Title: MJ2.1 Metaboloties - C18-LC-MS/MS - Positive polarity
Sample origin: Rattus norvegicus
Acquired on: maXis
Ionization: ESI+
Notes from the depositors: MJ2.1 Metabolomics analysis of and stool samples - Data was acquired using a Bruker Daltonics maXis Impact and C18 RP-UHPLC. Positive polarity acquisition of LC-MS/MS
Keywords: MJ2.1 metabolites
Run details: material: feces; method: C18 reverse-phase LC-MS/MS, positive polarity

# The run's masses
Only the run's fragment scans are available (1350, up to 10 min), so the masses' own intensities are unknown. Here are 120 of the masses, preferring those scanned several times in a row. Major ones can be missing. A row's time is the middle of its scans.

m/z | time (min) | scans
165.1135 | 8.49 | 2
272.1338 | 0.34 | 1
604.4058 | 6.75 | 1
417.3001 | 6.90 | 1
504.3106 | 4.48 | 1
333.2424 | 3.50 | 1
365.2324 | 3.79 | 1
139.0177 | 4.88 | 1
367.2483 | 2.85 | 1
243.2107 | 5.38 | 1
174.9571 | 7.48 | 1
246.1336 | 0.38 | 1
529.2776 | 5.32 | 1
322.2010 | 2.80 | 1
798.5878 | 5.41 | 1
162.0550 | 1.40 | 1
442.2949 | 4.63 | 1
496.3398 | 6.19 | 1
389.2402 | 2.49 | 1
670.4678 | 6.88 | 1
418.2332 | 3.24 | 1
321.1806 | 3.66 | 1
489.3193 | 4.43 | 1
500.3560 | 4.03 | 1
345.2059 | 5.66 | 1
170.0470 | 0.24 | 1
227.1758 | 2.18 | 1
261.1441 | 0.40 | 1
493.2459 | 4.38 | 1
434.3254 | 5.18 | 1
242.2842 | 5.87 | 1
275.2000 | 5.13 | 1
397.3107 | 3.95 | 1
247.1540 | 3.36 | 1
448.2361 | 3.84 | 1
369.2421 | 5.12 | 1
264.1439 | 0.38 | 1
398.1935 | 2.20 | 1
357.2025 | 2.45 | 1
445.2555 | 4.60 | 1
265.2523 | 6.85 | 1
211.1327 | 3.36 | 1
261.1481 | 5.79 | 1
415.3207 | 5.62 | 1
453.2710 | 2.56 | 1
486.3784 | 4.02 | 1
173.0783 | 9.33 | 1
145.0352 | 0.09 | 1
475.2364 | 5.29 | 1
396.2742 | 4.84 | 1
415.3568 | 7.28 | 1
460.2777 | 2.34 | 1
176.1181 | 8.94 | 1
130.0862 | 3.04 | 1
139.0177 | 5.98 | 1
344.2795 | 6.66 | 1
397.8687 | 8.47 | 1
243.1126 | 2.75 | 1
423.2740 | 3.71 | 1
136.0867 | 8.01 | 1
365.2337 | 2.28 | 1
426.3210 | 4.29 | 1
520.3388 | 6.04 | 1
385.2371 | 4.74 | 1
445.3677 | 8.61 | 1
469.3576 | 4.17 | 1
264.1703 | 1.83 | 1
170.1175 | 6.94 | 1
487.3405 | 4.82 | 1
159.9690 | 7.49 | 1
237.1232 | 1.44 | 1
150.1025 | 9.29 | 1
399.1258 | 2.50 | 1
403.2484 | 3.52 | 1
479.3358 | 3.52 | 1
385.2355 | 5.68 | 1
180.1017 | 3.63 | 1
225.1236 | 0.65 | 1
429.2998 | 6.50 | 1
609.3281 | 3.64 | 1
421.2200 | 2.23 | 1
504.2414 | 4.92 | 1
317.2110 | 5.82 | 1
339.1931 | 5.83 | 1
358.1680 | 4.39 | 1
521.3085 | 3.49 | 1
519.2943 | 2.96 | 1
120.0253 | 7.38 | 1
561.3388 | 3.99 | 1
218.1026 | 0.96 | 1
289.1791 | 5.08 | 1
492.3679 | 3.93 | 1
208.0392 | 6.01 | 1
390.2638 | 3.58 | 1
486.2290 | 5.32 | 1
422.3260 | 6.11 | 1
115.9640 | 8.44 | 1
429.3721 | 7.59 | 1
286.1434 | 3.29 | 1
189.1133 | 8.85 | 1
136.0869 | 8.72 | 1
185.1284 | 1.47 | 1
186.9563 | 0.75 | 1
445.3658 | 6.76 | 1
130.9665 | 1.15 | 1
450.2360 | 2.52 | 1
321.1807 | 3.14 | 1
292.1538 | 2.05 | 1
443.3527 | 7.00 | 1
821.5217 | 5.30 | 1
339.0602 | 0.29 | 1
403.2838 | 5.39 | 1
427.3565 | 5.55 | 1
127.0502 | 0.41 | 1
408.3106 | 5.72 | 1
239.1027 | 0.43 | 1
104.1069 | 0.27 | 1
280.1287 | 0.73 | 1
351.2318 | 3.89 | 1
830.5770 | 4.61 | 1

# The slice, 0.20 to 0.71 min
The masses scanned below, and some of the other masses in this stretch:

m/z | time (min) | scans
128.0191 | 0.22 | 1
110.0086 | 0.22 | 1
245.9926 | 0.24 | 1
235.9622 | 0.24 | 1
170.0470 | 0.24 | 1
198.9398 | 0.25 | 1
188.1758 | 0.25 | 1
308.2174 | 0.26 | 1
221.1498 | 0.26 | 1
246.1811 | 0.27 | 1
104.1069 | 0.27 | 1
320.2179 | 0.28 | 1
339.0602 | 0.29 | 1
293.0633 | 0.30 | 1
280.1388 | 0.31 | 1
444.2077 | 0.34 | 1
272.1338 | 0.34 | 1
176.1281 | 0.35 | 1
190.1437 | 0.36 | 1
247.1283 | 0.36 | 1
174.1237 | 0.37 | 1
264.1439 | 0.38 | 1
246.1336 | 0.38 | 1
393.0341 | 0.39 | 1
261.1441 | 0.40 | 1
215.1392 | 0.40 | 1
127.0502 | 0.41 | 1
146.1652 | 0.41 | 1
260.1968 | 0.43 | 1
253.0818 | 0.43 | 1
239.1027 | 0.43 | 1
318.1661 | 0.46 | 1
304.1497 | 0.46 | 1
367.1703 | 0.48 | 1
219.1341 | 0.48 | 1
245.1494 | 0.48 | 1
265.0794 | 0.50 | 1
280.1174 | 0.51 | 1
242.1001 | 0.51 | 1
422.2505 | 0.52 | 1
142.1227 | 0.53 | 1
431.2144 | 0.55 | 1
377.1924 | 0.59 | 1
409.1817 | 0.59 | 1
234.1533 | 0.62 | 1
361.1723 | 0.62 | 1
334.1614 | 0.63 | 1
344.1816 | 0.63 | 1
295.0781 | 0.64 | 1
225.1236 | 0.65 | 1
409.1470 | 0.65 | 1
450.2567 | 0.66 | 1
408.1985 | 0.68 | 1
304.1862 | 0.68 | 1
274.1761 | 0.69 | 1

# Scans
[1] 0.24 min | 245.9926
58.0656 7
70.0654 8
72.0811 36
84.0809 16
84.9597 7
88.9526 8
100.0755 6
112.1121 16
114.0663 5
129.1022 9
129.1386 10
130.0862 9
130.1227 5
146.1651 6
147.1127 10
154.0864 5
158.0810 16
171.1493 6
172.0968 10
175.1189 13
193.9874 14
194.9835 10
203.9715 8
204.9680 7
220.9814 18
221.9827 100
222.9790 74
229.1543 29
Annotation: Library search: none. No formula scored well.

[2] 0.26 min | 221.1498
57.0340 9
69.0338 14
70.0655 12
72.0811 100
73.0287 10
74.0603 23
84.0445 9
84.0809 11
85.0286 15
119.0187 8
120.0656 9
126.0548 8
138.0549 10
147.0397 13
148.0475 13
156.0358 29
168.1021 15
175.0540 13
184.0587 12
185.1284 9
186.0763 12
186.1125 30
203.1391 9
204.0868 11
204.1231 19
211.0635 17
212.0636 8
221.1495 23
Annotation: Best ion formula, uncertain: C9H21N2O4+. (p = 0.66).
Annotated peaks: m/z 57.0340 C3H5O+ | m/z 69.0338 C4H5O+ | m/z 70.0655 C4H8N+ | m/z 72.0811 C4H10N+ | m/z 73.0287 C3H5O2+ | m/z 74.0603 C3H8NO+ | m/z 84.0445 C4H6NO+ | m/z 84.0809 C5H10N+ | m/z 85.0286 C4H5O2+ | m/z 120.0656 C4H10NO3+ | m/z 126.0548 C6H8NO2+ | m/z 168.1021 C9H14NO2+ loss of 2 H2O + NH3 | m/z 185.1284 C9H17N2O2+ loss of 2 H2O | m/z 186.1125 C9H16NO3+ loss of H2O + NH3 | m/z 203.1391 C9H19N2O3+ loss of H2O | m/z 204.1231 C9H18NO4+ loss of NH3 | m/z 221.1495 C9H21N2O4+ (precursor)

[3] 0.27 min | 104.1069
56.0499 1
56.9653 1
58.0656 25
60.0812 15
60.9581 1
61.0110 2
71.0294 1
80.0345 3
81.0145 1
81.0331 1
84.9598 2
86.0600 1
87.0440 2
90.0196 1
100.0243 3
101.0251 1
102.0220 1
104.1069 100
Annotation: Likely Choline, C[N+](C)(C)CCO (C5H14NO, [M]+). (p = 0.83). Likely class: Organonitrogen compounds.
Annotated peaks: m/z 56.0499 C3H6N+ | m/z 58.0656 C3H8N+ dimethyliminium | m/z 60.0812 C3H10N+ protonated trimethylamine | m/z 104.1069 C5H14NO+ (precursor)
Candidates for C5H14NO [M]+, with the chance of each: 0.83 Choline, C[N+](C)(C)CCO | 0.17 none of these

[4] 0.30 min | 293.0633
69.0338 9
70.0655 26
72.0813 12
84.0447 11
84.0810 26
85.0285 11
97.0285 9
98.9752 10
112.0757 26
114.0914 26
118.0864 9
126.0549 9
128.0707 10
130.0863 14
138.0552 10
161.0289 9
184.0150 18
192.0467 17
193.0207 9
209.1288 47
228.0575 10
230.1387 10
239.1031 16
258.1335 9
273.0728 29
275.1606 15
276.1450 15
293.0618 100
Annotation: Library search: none. No formula scored well. Low-mass fragments fit 138.0552 C7H8NO2+, 130.0863 C6H12NO2+, 128.0707 C6H10NO2+, 118.0864 C5H12NO2+, 114.0914 C6H12NO+, 112.0757 C6H10NO+, 97.0285 C5H5O2+, 85.0285 C4H5O2+, 84.0810 C5H10N+, 84.0447 C4H6NO+, 72.0813 C4H10N+, 70.0655 C4H8N+, 69.0338 C4H5O+. Possible markers: 84.0810 (lysine or pipecolate immonium), 84.0447 (glutamate or glutamine fragment), 70.0655 (proline immonium).

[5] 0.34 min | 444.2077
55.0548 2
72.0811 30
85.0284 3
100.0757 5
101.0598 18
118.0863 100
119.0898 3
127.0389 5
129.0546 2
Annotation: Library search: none. Tentative formulas, best first: C17H34NO12+, score 0.81. If C17H34NO12+: fragment formulas: 127.0389 C6H7O3+, 101.0598 C5H9O2+.

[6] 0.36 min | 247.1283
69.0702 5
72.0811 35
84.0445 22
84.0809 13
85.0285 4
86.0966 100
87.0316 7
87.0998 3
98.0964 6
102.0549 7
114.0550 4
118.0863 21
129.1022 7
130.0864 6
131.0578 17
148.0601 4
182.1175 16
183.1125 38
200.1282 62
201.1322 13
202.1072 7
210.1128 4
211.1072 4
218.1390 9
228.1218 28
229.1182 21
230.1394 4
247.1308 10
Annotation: Tentatively aspartylleucine, CC(C)CC(NC(=O)C(N)CC(=O)O)C(=O)O or a related isomer (C10H18N2O5, [M+H]+). (p = 0.57). Likely class: Carboxylic acids and derivatives.
Annotated peaks: m/z 69.0702 C5H9+ | m/z 72.0811 C4H10N+ | m/z 84.0445 C4H6NO+ | m/z 84.0809 C5H10N+ | m/z 86.0966 C5H12N+ | m/z 98.0964 C6H12N+ | m/z 102.0549 C4H8NO2+ | m/z 114.0550 C5H8NO2+ | m/z 118.0863 C5H12NO2+ | m/z 129.1022 C6H13N2O+ | m/z 130.0864 C6H12NO2+ | m/z 183.1125 C9H15N2O2+ loss of CH2O2 + H2O | m/z 202.1072 C9H16NO4+ loss of CH3NO | m/z 211.1072 C10H15N2O3+ loss of 2 H2O | m/z 229.1182 C10H17N2O4+ loss of H2O | m/z 247.1308 C10H19N2O5+ (precursor)

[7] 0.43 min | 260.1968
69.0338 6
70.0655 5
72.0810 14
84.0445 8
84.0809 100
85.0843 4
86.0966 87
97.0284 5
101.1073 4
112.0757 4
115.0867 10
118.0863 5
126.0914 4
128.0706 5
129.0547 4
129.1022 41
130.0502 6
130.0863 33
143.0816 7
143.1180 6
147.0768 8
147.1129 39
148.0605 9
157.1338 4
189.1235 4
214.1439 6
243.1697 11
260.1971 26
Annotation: C12H26N3O3+; most likely C12H25N3O3 as [M+H]+. No structure assigned. (p = 0.95).
Annotated peaks: m/z 69.0338 C4H5O+ | m/z 70.0655 C4H8N+ | m/z 72.0810 C4H10N+ | m/z 84.0445 C4H6NO+ | m/z 84.0809 C5H10N+ | m/z 86.0966 C5H12N+ | m/z 97.0284 C5H5O2+ | m/z 115.0867 C5H11N2O+ | m/z 118.0863 C5H12NO2+ | m/z 128.0706 C6H10NO2+ | m/z 129.1022 C6H13N2O+ | m/z 130.0502 C5H8NO3+ | m/z 130.0863 C6H12NO2+ | m/z 143.0816 C6H11N2O2+ | m/z 143.1180 C7H15N2O+ | m/z 147.0768 C5H11N2O3+ | m/z 147.1129 C6H15N2O2+ | m/z 157.1338 C8H17N2O+ | m/z 189.1235 C8H17N2O3+ loss of C4H9N | m/z 214.1439 C11H20NO3+ loss of CH6N2 | m/z 243.1697 C12H23N2O3+ loss of NH3 | m/z 260.1971 C12H26N3O3+ (precursor)
Candidates for C12H25N3O3 [M+H]+, with the chance of each: 0.20 isoleucyl-lysine, CCC(C)C(N)C(=O)NC(CCCCN)C(=O)O | 0.12 leucyllysine, CC(C)CC(N)C(=O)NC(CCCCN)C(=O)O | 0.68 none of these

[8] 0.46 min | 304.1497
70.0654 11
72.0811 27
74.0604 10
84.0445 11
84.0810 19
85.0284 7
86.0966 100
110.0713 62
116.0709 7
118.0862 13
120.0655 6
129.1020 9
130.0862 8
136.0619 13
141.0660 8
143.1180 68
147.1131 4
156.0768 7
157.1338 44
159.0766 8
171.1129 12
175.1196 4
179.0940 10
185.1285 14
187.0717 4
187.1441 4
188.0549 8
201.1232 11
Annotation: C12H22N3O6+; most likely C12H21N3O6 as [M+H]+. No structure assigned. (p = 0.89).
Annotated peaks: m/z 70.0654 C4H8N+ | m/z 72.0811 C4H10N+ | m/z 74.0604 C3H8NO+ | m/z 84.0445 C4H6NO+ | m/z 84.0810 C5H10N+ | m/z 85.0284 C4H5O2+ | m/z 86.0966 C5H12N+ | m/z 110.0713 C5H8N3+ | m/z 116.0709 C5H10NO2+ | m/z 118.0862 C5H12NO2+ | m/z 120.0655 C4H10NO3+ | m/z 129.1020 C6H13N2O+ | m/z 130.0862 C6H12NO2+ | m/z 141.0660 C6H9N2O2+ | m/z 143.1180 C7H15N2O+ | m/z 156.0768 C6H10N3O2+ | m/z 157.1338 C8H17N2O+ | m/z 159.0766 C6H11N2O3+ | m/z 171.1129 C8H15N2O2+ | m/z 185.1285 C9H17N2O2+ | m/z 187.1441 C9H19N2O2+ | m/z 188.0549 C7H10NO5+ | m/z 201.1232 C9H17N2O3+

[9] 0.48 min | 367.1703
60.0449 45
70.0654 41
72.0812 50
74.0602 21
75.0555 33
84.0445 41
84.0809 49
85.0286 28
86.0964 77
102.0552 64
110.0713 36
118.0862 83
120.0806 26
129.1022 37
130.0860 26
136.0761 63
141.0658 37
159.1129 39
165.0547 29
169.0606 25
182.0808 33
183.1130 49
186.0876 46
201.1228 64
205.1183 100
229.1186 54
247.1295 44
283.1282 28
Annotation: C14H27N2O9+; most likely C14H26N2O9 as [M+H]+. No structure assigned. (p = 0.76).
Annotated peaks: m/z 60.0449 C2H6NO+ | m/z 70.0654 C4H8N+ | m/z 72.0812 C4H10N+ | m/z 74.0602 C3H8NO+ | m/z 75.0555 C2H7N2O+ | m/z 84.0445 C4H6NO+ | m/z 84.0809 C5H10N+ | m/z 85.0286 C4H5O2+ | m/z 86.0964 C5H12N+ | m/z 102.0552 C4H8NO2+ | m/z 118.0862 C5H12NO2+ | m/z 120.0806 C8H10N+ | m/z 129.1022 C6H13N2O+ | m/z 130.0860 C6H12NO2+ | m/z 136.0761 C8H10NO+ | m/z 141.0658 C6H9N2O2+ | m/z 159.1129 C7H15N2O2+ | m/z 165.0547 C9H9O3+ | m/z 169.0606 C7H9N2O3+ | m/z 182.0808 C9H12NO3+ | m/z 183.1130 C9H15N2O2+ | m/z 201.1228 C9H17N2O3+ | m/z 205.1183 C8H17N2O4+ | m/z 229.1186 C10H17N2O4+ | m/z 247.1295 C10H19N2O5+ | m/z 283.1282 C13H19N2O5+

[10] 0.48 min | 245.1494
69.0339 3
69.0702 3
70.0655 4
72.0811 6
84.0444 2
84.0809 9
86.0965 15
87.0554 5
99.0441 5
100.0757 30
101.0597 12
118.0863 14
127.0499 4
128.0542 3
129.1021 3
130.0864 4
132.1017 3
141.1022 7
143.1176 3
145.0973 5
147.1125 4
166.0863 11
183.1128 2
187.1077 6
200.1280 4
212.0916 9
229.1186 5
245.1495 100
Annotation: Composition C11H21N2O4+; not identified further. (p = 0.96). Likely class: Carboxylic acids and derivatives. This scan alone may not settle the call.
Annotated peaks: m/z 69.0339 C4H5O+ | m/z 69.0702 C5H9+ | m/z 70.0655 C4H8N+ | m/z 72.0811 C4H10N+ | m/z 84.0444 C4H6NO+ | m/z 84.0809 C5H10N+ | m/z 86.0965 C5H12N+ | m/z 87.0554 C3H7N2O+ | m/z 99.0441 C5H7O2+ | m/z 100.0757 C5H10NO+ | m/z 101.0597 C5H9O2+ | m/z 118.0863 C5H12NO2+ | m/z 127.0499 C5H7N2O2+ | m/z 129.1021 C6H13N2O+ | m/z 130.0864 C6H12NO2+ | m/z 132.1017 C6H14NO2+ | m/z 141.1022 C7H13N2O+ | m/z 143.1176 C7H15N2O+ | m/z 145.0973 C6H13N2O2+ | m/z 147.1125 C6H15N2O2+ loss of C5H6O2 | m/z 166.0863 C9H12NO2+ | m/z 183.1128 C9H15N2O2+ loss of C2H6O2 | m/z 187.1077 C8H15N2O3+ loss of C3H6O | m/z 200.1280 C10H18NO3+ loss of CH3NO | m/z 229.1186 C10H17N2O4+ loss of CH4 | m/z 245.1495 C11H21N2O4+ (precursor)

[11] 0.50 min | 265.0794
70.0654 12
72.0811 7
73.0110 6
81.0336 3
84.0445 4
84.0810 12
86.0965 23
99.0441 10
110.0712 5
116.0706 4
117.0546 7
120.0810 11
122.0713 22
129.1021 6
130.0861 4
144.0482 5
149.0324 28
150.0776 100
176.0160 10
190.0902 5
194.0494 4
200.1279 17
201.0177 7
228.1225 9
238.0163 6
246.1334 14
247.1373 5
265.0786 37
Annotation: Composition C10H14N2NaO5+; not identified further.

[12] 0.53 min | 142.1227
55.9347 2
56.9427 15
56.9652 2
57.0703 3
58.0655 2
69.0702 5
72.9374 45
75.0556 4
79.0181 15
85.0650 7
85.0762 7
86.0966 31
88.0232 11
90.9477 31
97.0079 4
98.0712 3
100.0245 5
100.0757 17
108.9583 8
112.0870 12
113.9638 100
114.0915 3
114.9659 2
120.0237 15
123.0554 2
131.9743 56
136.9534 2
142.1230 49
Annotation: Composition C8H16NO+; not identified further. Another ion of the same compound would help confirm this. Much of the strong signal is not assigned to this ion.

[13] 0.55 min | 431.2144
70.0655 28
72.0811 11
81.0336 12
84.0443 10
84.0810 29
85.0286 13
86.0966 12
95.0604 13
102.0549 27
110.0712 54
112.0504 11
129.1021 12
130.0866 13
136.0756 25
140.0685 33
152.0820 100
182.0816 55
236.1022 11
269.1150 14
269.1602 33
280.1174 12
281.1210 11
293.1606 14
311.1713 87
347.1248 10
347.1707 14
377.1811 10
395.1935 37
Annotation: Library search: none. Tentative formulas, best first: C18H31N4O8+, score 0.15. Neutral losses: 2 H2O to 395.1935. Low-mass fragments fit 152.0820 C7H10N3O+, 130.0866 C6H12NO2+, 112.0504 C4H6N3O+, 110.0712 C5H8N3+, 102.0549 C4H8NO2+, 95.0604 C5H7N2+, 86.0966 C5H12N+, 85.0286 C4H5O2+, 84.0810 C5H10N+, 84.0443 C4H6NO+, 81.0336 C5H5O+, 72.0811 C4H10N+, 70.0655 C4H8N+. Possible markers: 110.0712 (histidine immonium), 84.0810 (lysine or pipecolate immonium), 70.0655 (proline immonium).

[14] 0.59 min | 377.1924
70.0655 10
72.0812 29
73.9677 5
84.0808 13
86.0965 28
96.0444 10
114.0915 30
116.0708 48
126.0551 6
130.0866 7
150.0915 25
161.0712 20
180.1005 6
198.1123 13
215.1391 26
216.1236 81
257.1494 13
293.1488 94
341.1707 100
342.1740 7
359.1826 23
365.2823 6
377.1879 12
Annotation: C16H29N2O8+; most likely C16H28N2O8 as [M+H]+. No structure assigned. (p = 0.89). Likely class: Carboxylic acids and derivatives.
Annotated peaks: m/z 70.0655 C4H8N+ | m/z 72.0812 C4H10N+ | m/z 84.0808 C5H10N+ | m/z 86.0965 C5H12N+ | m/z 96.0444 C5H6NO+ | m/z 114.0915 C6H12NO+ | m/z 116.0708 C5H10NO2+ | m/z 126.0551 C6H8NO2+ | m/z 130.0866 C6H12NO2+ | m/z 150.0915 C9H12NO+ | m/z 161.0712 C9H9N2O+ | m/z 198.1123 C10H16NO3+ | m/z 215.1391 C10H19N2O3+ | m/z 216.1236 C10H18NO4+ | m/z 257.1494 C12H21N2O4+ | m/z 293.1488 C15H21N2O4+ | m/z 341.1707 C16H25N2O6+ loss of 2 H2O | m/z 359.1826 C16H27N2O7+ loss of H2O | m/z 377.1879 C16H29N2O8+ (precursor)
Candidates for C16H28N2O8 [M+H]+, with the chance of each: 0.09 CC(C)C(NCC(=O)C(O)C(O)C(O)CO)C(=O)N1CCCC1C(=O)O (in silico) | 0.05 CC(C)C(NCC1(O)OC(CO)C(O)C1O)C(=O)N1CCCC1C(=O)O (in silico) | 0.86 none of these

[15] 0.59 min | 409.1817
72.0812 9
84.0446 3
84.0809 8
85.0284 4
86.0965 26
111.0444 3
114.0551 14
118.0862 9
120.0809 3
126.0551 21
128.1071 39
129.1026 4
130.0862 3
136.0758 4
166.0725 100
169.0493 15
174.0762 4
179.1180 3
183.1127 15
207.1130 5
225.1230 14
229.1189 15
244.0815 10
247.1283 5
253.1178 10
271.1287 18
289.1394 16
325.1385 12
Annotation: C16H29N2O10+; most likely C16H28N2O10 as [M+H]+. No structure assigned. This scan alone may not settle the call. (p = 0.75).
Annotated peaks: m/z 72.0812 C4H10N+ | m/z 84.0809 C5H10N+ | m/z 86.0965 C5H12N+ | m/z 114.0551 C5H8NO2+ | m/z 118.0862 C5H12NO2+ | m/z 126.0551 C6H8NO2+ | m/z 128.1071 C7H14NO+ | m/z 169.0493 C8H9O4+ | m/z 174.0762 C7H12NO4+ | m/z 183.1127 C9H15N2O2+ | m/z 207.1130 C11H15N2O2+ | m/z 225.1230 C11H17N2O3+ | m/z 229.1189 C10H17N2O4+ | m/z 244.0815 C10H14NO6+ | m/z 247.1283 C10H19N2O5+ | m/z 271.1287 C12H19N2O5+ | m/z 289.1394 C12H21N2O6+ | m/z 325.1385 C15H21N2O6+

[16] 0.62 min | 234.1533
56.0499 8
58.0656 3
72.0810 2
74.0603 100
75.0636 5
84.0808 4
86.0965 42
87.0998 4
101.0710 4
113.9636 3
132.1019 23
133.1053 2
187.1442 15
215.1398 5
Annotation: Tentatively Ile-Thr, CCC(C)C(N)C(=O)NC(C(=O)O)C(C)O or a related isomer (C10H20N2O4, [M+H]+). (p = 0.50) Likely class: Carboxylic acids and derivatives. The selected precursor is its M+1 isotope peak.

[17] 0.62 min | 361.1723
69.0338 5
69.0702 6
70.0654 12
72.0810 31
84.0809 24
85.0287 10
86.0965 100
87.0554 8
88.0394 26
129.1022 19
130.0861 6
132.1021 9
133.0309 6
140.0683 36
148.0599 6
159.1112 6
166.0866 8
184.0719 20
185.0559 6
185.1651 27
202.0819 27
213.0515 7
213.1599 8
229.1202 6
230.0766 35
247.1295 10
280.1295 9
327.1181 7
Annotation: C14H25N4O7+; most likely C14H24N4O7 as [M+H]+. No structure assigned. (p = 0.96).
Annotated peaks: m/z 69.0338 C4H5O+ | m/z 69.0702 C5H9+ | m/z 70.0654 C4H8N+ | m/z 72.0810 C4H10N+ | m/z 84.0809 C5H10N+ | m/z 85.0287 C4H5O2+ | m/z 86.0965 C5H12N+ | m/z 87.0554 C3H7N2O+ | m/z 88.0394 C3H6NO2+ | m/z 129.1022 C6H13N2O+ | m/z 130.0861 C6H12NO2+ | m/z 132.1021 C6H14NO2+ | m/z 148.0599 C5H10NO4+ | m/z 166.0866 C9H12NO2+ | m/z 184.0719 C7H10N3O3+ | m/z 185.0559 C7H9N2O4+ | m/z 185.1651 C10H21N2O+ | m/z 202.0819 C7H12N3O4+ | m/z 213.0515 C8H9N2O5+ | m/z 213.1599 C11H21N2O2+ | m/z 230.0766 C8H12N3O5+ | m/z 247.1295 C10H19N2O5+ | m/z 280.1295 C13H18N3O4+
Candidates for C14H24N4O7 [M+H]+, with the chance of each: 0.10 Asn-Asp-Ile, CCC(C)C(NC(=O)C(CC(=O)O)NC(=O)C(N)CC(N)=O)C(=O)O | 0.90 none of these

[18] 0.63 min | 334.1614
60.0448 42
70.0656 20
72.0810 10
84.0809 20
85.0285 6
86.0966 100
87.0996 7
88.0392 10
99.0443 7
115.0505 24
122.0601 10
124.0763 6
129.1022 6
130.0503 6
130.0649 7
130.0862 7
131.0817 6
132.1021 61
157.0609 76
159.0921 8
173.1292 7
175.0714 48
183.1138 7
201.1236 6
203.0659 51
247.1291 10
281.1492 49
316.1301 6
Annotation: Tentatively Ser-Asp-Leu, CC(C)CC(NC(=O)C(CC(=O)O)NC(=O)C(N)CO)C(=O)O or a related isomer (C13H23N3O7, [M+H]+). (p = 0.51). Likely class: Polypeptides.
Annotated peaks: m/z 60.0448 C2H6NO+ | m/z 70.0656 C4H8N+ | m/z 72.0810 C4H10N+ | m/z 84.0809 C5H10N+ | m/z 85.0285 C4H5O2+ | m/z 86.0966 C5H12N+ | m/z 88.0392 C3H6NO2+ | m/z 99.0443 C5H7O2+ | m/z 115.0505 C4H7N2O2+ | m/z 122.0601 C7H8NO+ | m/z 124.0763 C7H10NO+ | m/z 129.1022 C6H13N2O+ | m/z 130.0503 C5H8NO3+ | m/z 130.0649 C9H8N+ | m/z 130.0862 C6H12NO2+ | m/z 131.0817 C5H11N2O2+ | m/z 132.1021 C6H14NO2+ | m/z 157.0609 C6H9N2O3+ | m/z 159.0921 C10H11N2+ | m/z 173.1292 C8H17N2O2+ | m/z 175.0714 C6H11N2O4+ | m/z 183.1138 C9H15N2O2+ | m/z 201.1236 C9H17N2O3+ | m/z 203.0659 C7H11N2O5+ | m/z 247.1291 C10H19N2O5+ loss of C3H5NO2
Candidates for C13H23N3O7 [M+H]+, with the chance of each: 0.23 Ser-Asp-Leu, CC(C)CC(NC(=O)C(CC(=O)O)NC(=O)C(N)CO)C(=O)O | 0.08 Ser-Asp-Ile, CCC(C)C(NC(=O)C(CC(=O)O)NC(=O)C(N)CO)C(=O)O | 0.69 none of these

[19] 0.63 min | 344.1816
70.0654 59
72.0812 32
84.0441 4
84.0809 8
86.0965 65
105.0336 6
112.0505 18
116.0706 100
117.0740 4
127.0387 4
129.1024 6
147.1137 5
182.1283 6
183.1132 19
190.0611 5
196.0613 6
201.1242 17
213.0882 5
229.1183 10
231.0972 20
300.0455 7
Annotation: Tentatively Leu-Asp-Pro, CC(C)CC(N)C(=O)NC(CC(=O)O)C(=O)N1CCCC1C(=O)O or a related isomer (C15H25N3O6, [M+H]+). (p = 0.51).
Annotated peaks: m/z 70.0654 C4H8N+ | m/z 72.0812 C4H10N+ | m/z 84.0809 C5H10N+ | m/z 86.0965 C5H12N+ | m/z 105.0336 C7H5O+ | m/z 112.0505 C4H6N3O+ | m/z 116.0706 C5H10NO2+ | m/z 127.0387 C6H7O3+ | m/z 129.1024 C6H13N2O+ | m/z 147.1137 C6H15N2O2+ | m/z 182.1283 C9H16N3O+ | m/z 183.1132 C9H15N2O2+ | m/z 196.0613 C9H10NO4+ | m/z 201.1242 C9H17N2O3+ | m/z 213.0882 C9H13N2O4+ | m/z 229.1183 C10H17N2O4+ | m/z 231.0972 C9H15N2O5+
Candidates for C15H25N3O6 [M+H]+, with the chance of each: 0.17 Leu-Asp-Pro, CC(C)CC(N)C(=O)NC(CC(=O)O)C(=O)N1CCCC1C(=O)O | 0.08 Ile-Asp-Pro, CCC(C)C(N)C(=O)NC(CC(=O)O)C(=O)N1CCCC1C(=O)O | 0.75 none of these

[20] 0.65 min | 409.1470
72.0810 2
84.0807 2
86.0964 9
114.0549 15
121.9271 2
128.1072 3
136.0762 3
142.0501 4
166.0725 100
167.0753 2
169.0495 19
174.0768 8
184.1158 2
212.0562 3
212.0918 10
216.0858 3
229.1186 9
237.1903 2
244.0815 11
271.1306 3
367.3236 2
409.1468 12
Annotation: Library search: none. No formula scored well. Low-mass fragments fit 114.0549 C5H8NO2+, 86.0964 C5H12N+.

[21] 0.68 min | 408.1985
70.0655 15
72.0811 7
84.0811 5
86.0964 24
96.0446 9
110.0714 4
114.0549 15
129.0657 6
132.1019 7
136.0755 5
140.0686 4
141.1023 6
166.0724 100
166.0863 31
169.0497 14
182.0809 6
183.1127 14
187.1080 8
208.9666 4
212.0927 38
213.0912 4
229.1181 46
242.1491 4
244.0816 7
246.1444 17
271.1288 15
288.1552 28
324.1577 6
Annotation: Best ion formula, uncertain: C16H30N3O9+. (p = 0.59).
Annotated peaks: m/z 70.0655 C4H8N+ | m/z 72.0811 C4H10N+ | m/z 84.0811 C5H10N+ | m/z 86.0964 C5H12N+ | m/z 96.0446 C5H6NO+ | m/z 110.0714 C5H8N3+ | m/z 114.0549 C5H8NO2+ | m/z 129.0657 C5H9N2O2+ | m/z 132.1019 C6H14NO2+ | m/z 136.0755 C8H10NO+ | m/z 141.1023 C7H13N2O+ | m/z 166.0863 C9H12NO2+ | m/z 169.0497 C8H9O4+ | m/z 182.0809 C9H12NO3+ | m/z 183.1127 C9H15N2O2+ | m/z 187.1080 C8H15N2O3+ | m/z 212.0927 C10H14NO4+ | m/z 213.0912 C14H13O2+ | m/z 229.1181 C10H17N2O4+ | m/z 242.1491 C11H20N3O3+ | m/z 244.0816 C10H14NO6+ | m/z 246.1444 C10H20N3O4+ | m/z 271.1288 C12H19N2O5+ | m/z 288.1552 C12H22N3O5+

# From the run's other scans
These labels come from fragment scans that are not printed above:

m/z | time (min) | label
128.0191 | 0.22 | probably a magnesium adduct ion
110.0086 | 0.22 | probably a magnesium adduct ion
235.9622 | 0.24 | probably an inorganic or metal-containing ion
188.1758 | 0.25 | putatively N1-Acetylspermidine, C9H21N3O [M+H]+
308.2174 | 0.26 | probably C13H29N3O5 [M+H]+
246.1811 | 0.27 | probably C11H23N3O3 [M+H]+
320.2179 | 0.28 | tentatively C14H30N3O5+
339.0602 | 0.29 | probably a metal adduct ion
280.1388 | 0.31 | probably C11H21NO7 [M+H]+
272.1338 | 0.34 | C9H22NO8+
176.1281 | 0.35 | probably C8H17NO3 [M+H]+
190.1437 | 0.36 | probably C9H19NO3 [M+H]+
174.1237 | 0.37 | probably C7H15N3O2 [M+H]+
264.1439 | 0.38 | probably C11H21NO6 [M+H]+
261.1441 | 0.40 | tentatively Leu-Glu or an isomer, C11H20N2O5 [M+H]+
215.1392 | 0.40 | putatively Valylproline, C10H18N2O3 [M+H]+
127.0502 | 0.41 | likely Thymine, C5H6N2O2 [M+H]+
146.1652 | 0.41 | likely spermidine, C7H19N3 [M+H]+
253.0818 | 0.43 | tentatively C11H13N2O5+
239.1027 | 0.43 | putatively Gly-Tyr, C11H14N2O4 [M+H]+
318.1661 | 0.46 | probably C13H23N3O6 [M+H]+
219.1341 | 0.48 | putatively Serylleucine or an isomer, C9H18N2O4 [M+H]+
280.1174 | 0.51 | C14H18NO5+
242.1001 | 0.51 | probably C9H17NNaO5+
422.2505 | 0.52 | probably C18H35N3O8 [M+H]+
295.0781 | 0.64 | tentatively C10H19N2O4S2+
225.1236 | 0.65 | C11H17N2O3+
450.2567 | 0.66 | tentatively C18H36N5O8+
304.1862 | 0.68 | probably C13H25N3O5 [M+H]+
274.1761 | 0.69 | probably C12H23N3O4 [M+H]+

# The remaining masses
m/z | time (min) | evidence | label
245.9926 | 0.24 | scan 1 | unknown
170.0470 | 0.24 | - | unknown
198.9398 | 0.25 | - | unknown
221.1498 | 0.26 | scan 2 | tentatively C9H21N2O4+
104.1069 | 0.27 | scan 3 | likely Choline, C5H14NO [M]+
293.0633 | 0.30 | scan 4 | unknown
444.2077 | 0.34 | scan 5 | unknown
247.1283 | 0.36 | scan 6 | tentatively aspartylleucine or an isomer, C10H18N2O5 [M+H]+
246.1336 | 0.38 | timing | probably [M+H-H2O]+ of the molecule that gives 264.1439 (C11H21NO6)
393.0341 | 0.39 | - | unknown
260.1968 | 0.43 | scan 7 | probably C12H25N3O3 [M+H]+
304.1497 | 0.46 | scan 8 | probably C12H21N3O6 [M+H]+
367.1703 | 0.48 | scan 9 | probably C14H26N2O9 [M+H]+
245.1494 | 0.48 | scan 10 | probably C11H21N2O4+
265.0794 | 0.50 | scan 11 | probably C10H14N2NaO5+
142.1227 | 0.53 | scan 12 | probably C8H16NO+ (the spectrum may be mixed)
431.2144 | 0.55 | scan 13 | unknown
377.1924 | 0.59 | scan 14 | probably C16H28N2O8 [M+H]+
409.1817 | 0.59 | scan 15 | probably C16H28N2O10 [M+H]+
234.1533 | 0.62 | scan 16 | perhaps an isotope peak of C10H21N2O4+
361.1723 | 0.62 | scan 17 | probably C14H24N4O7 [M+H]+
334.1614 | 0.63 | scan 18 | tentatively Ser-Asp-Leu or an isomer, C13H23N3O7 [M+H]+
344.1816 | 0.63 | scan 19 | tentatively Leu-Asp-Pro or an isomer, C15H25N3O6 [M+H]+
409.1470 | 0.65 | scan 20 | unknown
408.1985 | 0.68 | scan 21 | tentatively C16H30N3O9+

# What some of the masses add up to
- At 0.38 min, 2 masses probably come from one molecule, C11H21NO6: 264.1439 [M+H]+ and 246.1336 [M+H-H2O]+.